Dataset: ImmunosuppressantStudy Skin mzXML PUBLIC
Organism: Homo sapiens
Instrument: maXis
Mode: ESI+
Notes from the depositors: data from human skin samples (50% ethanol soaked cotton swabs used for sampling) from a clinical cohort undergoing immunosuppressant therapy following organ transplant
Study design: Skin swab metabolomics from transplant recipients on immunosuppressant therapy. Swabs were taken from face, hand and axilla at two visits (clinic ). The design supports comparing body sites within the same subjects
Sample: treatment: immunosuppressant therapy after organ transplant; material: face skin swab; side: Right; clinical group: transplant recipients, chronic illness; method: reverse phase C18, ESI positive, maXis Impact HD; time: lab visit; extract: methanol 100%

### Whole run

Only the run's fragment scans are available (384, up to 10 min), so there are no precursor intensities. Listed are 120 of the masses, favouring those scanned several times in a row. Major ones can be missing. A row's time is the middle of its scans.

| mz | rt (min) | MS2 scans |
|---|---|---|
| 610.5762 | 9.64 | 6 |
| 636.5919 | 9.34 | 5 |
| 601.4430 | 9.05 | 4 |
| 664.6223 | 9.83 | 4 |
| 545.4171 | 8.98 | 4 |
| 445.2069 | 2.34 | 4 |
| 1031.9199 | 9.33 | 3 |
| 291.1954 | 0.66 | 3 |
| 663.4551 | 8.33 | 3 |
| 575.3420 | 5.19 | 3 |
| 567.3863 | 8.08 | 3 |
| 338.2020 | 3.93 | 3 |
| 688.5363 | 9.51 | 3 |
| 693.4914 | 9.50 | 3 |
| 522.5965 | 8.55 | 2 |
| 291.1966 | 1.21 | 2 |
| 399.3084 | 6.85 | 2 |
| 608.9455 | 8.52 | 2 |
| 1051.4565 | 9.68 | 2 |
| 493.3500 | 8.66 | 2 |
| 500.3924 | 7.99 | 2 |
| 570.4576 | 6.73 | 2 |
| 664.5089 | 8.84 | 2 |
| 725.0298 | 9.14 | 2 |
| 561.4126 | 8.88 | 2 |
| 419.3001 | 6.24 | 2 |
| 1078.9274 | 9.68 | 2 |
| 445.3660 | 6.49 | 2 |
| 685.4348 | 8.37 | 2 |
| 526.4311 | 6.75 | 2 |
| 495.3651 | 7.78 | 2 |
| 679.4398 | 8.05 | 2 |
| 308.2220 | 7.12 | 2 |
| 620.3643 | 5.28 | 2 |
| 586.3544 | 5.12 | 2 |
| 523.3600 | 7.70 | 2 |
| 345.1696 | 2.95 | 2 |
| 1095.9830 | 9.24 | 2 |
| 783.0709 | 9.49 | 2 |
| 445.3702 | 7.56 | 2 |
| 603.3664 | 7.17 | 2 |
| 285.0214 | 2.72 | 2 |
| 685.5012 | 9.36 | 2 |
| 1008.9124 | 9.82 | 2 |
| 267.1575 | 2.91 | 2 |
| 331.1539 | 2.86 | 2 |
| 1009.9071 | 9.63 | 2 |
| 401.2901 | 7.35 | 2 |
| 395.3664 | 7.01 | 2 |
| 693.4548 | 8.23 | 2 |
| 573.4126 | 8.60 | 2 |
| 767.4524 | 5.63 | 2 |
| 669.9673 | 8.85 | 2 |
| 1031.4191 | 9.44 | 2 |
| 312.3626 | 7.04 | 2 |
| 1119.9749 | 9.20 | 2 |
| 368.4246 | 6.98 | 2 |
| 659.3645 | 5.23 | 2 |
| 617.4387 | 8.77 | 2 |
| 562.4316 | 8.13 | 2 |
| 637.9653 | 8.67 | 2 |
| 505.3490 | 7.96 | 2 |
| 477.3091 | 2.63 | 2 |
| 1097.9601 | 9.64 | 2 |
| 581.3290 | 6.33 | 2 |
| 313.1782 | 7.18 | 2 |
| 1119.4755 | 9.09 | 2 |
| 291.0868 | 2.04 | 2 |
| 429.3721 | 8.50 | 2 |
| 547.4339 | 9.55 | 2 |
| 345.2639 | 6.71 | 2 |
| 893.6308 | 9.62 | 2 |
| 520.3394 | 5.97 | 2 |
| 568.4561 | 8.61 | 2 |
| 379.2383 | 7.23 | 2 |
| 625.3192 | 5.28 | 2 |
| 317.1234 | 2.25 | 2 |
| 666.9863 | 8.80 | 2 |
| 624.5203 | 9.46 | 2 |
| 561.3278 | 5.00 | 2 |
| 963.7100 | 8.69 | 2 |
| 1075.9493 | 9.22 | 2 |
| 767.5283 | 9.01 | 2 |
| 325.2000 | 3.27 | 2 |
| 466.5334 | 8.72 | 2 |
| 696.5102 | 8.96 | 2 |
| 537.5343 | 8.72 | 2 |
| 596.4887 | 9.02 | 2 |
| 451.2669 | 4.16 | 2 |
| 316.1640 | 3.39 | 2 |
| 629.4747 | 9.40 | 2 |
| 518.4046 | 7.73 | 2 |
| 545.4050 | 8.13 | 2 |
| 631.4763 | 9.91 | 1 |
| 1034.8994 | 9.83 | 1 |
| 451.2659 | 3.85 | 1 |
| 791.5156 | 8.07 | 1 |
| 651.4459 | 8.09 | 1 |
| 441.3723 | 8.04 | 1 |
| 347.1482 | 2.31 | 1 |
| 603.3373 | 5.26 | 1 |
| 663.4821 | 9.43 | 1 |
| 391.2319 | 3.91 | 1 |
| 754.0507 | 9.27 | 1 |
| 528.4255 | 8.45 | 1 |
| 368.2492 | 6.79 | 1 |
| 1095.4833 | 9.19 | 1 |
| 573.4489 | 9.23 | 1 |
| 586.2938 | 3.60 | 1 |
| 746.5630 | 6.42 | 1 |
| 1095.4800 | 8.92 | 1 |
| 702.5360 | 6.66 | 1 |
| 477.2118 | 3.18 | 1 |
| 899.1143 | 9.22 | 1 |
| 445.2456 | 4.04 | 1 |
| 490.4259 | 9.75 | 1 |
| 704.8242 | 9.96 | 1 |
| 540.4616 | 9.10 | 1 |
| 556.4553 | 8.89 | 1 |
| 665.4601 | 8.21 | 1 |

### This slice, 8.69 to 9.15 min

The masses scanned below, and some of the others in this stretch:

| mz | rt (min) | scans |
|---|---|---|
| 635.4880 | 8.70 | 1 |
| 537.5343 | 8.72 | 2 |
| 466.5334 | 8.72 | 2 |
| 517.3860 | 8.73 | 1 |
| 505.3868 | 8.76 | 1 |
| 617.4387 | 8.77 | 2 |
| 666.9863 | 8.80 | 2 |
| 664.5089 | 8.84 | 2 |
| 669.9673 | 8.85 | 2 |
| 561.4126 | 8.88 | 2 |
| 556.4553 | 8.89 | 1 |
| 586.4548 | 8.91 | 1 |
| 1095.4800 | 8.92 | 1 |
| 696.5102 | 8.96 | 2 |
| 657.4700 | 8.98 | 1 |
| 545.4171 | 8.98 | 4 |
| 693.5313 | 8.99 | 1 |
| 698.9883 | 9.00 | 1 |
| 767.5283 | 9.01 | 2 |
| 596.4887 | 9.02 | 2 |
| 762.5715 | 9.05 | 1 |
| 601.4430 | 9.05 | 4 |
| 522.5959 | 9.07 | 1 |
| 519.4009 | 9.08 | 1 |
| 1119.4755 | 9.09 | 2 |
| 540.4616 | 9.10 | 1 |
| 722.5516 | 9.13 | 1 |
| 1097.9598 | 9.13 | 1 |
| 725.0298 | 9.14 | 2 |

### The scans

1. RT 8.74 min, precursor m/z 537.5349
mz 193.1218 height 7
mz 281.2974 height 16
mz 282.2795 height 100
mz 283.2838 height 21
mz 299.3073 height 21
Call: Tentatively N-[2-(hexadecanoylamino)ethyl]hexadecanamide, CCCCCCCCCCCCCCCC(=O)NCCNC(=O)CCCCCCCCCCCCCCC or a related isomer (C34H68N2O2, [M+H]+). Likely class: Fatty Acyls.
Peak assignments: 193.1218 C12H17O2+ | 282.2795 C18H36NO+ | 299.3073 C18H39N2O+

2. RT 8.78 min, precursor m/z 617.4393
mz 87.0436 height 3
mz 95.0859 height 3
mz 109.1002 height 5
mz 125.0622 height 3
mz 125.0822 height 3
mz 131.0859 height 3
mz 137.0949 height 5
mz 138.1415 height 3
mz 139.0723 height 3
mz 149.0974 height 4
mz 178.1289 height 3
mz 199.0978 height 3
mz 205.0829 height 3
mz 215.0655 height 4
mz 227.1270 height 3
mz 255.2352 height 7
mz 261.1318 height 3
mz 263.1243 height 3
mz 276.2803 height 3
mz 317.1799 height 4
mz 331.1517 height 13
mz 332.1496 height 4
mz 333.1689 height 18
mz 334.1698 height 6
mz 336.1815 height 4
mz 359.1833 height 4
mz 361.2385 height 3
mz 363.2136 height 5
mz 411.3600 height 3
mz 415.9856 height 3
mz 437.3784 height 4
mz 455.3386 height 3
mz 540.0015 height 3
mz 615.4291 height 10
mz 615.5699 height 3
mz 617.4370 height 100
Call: Precursor loses C6H12O6 to 437.3784. Fragments with one fitting formula: 131.0859 C10H11+, 95.0859 C7H11+, 87.0436 C4H7O2+. No formula scored well. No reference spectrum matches.

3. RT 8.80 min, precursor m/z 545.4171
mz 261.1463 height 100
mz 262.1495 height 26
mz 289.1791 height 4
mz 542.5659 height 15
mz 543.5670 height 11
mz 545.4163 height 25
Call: Tentative composition C32H58NaO5+.
Peak assignments: 261.1463 C14H22NaO3+ | 545.4163 C32H58NaO5+ precursor

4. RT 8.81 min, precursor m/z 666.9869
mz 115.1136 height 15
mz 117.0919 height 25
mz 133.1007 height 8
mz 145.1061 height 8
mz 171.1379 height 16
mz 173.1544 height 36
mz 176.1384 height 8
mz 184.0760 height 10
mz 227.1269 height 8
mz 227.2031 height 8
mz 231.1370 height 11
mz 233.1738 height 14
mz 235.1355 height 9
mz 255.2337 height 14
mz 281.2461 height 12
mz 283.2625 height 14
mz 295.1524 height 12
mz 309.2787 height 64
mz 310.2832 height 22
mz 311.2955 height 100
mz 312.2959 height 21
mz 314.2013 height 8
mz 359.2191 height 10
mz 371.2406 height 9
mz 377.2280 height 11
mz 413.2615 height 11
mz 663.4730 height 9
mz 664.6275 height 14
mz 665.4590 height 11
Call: Fragments with one fitting formula: 173.1544 C10H21O2+, 133.1007 C10H13+, 117.0919 C6H13O2+. No formula scored well. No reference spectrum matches.

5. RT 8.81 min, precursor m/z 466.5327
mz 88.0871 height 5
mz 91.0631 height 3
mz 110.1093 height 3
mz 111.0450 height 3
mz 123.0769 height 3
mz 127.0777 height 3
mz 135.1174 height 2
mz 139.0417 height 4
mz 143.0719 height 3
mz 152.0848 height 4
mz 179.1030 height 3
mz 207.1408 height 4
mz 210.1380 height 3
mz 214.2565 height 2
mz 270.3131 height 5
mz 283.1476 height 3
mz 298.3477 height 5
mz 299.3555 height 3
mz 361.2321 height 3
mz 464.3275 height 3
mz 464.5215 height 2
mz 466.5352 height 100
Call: Tentative composition C32H68N+. This scan alone may not settle the call.

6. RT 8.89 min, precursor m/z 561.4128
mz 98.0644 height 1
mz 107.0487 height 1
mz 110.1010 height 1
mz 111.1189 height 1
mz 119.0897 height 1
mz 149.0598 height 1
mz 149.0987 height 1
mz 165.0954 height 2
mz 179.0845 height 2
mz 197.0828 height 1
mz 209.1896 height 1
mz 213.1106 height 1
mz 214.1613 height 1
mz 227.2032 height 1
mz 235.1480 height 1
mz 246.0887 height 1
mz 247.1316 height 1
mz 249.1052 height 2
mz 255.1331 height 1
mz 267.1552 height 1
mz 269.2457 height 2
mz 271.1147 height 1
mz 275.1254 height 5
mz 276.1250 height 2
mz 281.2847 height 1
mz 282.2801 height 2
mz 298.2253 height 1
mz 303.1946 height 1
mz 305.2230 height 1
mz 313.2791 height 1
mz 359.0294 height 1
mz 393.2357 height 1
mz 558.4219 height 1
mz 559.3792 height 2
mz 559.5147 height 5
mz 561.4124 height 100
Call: Tentative composition C32H58NaO6+. Another ion of the same compound would help confirm this.

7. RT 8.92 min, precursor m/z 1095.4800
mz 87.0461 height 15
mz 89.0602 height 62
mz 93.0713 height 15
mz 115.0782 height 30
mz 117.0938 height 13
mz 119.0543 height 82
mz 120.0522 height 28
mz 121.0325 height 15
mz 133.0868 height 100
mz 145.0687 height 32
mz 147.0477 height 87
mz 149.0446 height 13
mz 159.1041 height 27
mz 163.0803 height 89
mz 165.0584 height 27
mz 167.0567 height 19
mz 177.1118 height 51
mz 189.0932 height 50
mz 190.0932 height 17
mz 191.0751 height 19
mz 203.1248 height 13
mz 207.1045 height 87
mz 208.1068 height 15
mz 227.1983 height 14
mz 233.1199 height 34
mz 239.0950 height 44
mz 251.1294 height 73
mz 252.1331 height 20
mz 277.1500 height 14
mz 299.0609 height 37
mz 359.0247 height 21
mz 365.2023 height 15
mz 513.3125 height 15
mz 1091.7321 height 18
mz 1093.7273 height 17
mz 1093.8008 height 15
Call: Fragments with one fitting formula: 133.0868 C6H13O3+, 89.0602 C4H9O2+. No formula scored well. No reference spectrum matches.

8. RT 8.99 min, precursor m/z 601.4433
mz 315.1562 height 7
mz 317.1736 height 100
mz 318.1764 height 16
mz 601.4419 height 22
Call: Tentative composition C37H61O6+. This scan alone may not settle the call.
Peak assignments: 317.1736 C19H25O4+ | 601.4419 C37H61O6+ precursor

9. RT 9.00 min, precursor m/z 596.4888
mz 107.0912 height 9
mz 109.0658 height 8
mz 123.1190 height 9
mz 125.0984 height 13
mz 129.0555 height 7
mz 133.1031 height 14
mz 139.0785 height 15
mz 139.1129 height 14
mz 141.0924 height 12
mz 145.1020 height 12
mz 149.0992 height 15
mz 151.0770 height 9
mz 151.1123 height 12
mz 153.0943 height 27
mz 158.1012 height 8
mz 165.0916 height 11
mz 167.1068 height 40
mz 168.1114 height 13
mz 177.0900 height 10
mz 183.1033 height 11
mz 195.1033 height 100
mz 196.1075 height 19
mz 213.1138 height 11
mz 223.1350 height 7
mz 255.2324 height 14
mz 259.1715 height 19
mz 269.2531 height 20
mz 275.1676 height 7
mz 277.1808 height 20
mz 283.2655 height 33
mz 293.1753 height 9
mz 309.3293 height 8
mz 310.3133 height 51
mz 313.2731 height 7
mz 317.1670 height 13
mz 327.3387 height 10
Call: Composition C35H66NO6+; not identified further. This scan alone may not settle the call.

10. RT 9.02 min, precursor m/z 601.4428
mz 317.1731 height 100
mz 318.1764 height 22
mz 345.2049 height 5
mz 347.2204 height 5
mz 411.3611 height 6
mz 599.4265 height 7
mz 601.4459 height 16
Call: Tentative composition C37H61O6+. This scan alone may not settle the call.
Peak assignments: 317.1731 C19H25O4+ | 345.2049 C21H29O4+ | 347.2204 C21H31O4+ | 411.3611 C29H47O+ (C8H14O5 lost) | 601.4459 C37H61O6+ precursor

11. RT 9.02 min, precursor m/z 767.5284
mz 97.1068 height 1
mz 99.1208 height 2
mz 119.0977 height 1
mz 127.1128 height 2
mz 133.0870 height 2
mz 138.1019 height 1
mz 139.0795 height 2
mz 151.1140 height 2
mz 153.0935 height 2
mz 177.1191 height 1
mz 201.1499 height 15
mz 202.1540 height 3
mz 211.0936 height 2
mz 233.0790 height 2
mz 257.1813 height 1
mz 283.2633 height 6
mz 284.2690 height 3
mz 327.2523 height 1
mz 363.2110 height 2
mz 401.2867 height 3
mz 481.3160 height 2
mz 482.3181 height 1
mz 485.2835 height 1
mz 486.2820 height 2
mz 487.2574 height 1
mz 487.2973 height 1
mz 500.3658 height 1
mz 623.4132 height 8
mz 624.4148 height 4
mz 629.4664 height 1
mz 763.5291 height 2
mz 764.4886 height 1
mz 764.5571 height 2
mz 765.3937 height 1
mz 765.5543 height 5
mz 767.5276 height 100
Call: Fragments with one fitting formula: 138.1019 C7H12N3+, 133.0870 C6H13O3+, 127.1128 C8H15O+. No formula scored well. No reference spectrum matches.

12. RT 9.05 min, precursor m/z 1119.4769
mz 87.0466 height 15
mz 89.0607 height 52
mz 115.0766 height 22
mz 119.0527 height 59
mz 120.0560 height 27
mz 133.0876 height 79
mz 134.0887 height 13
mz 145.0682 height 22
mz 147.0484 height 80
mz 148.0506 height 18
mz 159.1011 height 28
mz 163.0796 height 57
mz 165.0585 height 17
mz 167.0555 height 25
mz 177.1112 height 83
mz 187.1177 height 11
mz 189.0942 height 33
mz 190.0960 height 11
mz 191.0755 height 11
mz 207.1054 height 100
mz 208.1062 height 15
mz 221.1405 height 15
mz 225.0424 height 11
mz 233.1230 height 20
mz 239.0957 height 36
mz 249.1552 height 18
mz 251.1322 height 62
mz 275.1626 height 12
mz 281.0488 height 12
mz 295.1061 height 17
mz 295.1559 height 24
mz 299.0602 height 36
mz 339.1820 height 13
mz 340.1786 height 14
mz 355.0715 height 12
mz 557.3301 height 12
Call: Fragments with one fitting formula: 89.0607 C4H9O2+. No formula scored well. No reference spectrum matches.

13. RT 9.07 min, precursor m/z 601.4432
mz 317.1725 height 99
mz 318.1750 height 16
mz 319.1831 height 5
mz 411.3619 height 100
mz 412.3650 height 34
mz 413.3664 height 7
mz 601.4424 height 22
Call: Tentative composition C37H61O6+. This scan alone may not settle the call.

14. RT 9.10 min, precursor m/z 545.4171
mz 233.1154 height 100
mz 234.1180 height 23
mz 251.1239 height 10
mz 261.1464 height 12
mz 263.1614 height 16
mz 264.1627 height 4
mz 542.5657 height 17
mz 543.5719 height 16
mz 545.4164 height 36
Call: Tentative composition C34H57O5+. This scan alone may not settle the call.

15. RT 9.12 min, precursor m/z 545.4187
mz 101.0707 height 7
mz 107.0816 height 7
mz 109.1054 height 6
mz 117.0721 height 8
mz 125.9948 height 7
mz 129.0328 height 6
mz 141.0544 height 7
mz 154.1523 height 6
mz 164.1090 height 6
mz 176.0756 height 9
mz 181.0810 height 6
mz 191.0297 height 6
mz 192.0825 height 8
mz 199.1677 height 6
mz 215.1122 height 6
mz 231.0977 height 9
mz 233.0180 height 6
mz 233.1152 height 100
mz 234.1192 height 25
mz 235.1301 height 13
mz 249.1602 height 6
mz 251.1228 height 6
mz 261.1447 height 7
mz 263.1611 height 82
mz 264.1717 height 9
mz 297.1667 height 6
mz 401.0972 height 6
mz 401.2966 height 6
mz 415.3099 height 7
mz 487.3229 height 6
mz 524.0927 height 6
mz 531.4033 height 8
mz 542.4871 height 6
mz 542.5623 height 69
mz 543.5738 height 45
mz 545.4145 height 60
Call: Fragments with one fitting formula: 101.0707 C4H9N2O+. No formula scored well. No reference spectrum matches.

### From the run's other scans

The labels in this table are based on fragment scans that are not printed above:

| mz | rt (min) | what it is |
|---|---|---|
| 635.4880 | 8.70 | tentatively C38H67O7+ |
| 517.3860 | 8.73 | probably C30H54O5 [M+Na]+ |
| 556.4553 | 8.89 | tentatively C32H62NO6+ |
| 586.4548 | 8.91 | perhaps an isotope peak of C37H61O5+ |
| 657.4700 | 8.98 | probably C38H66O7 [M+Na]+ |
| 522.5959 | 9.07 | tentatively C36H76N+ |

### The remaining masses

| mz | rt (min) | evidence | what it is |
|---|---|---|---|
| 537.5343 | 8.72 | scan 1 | tentatively N-[2-(hexadecanoylamino)ethyl]hexadecanamide or an isomer, C34H68N2O2 [M+H]+, usually a lab contaminant |
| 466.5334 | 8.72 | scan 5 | tentatively C32H68N+ |
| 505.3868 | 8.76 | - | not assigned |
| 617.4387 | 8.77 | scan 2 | not assigned |
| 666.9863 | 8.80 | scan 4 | not assigned |
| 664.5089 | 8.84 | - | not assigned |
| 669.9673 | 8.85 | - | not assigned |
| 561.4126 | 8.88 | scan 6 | tentatively C32H58NaO6+ |
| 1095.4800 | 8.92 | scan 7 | not assigned |
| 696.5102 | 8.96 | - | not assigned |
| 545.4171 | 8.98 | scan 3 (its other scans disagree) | tentatively C32H58NaO5+ |
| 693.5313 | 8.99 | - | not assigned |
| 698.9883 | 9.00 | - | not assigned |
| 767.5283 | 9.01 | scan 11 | not assigned |
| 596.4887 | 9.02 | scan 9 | probably C35H66NO6+ |
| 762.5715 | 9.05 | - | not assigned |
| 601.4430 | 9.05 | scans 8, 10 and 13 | tentatively C37H61O6+ |
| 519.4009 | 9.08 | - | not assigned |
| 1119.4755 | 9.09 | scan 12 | not assigned |
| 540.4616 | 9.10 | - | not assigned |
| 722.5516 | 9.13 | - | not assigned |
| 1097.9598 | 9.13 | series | probably an ethoxylated polymer, one of a series 44.026 Da apart in neutral mass |
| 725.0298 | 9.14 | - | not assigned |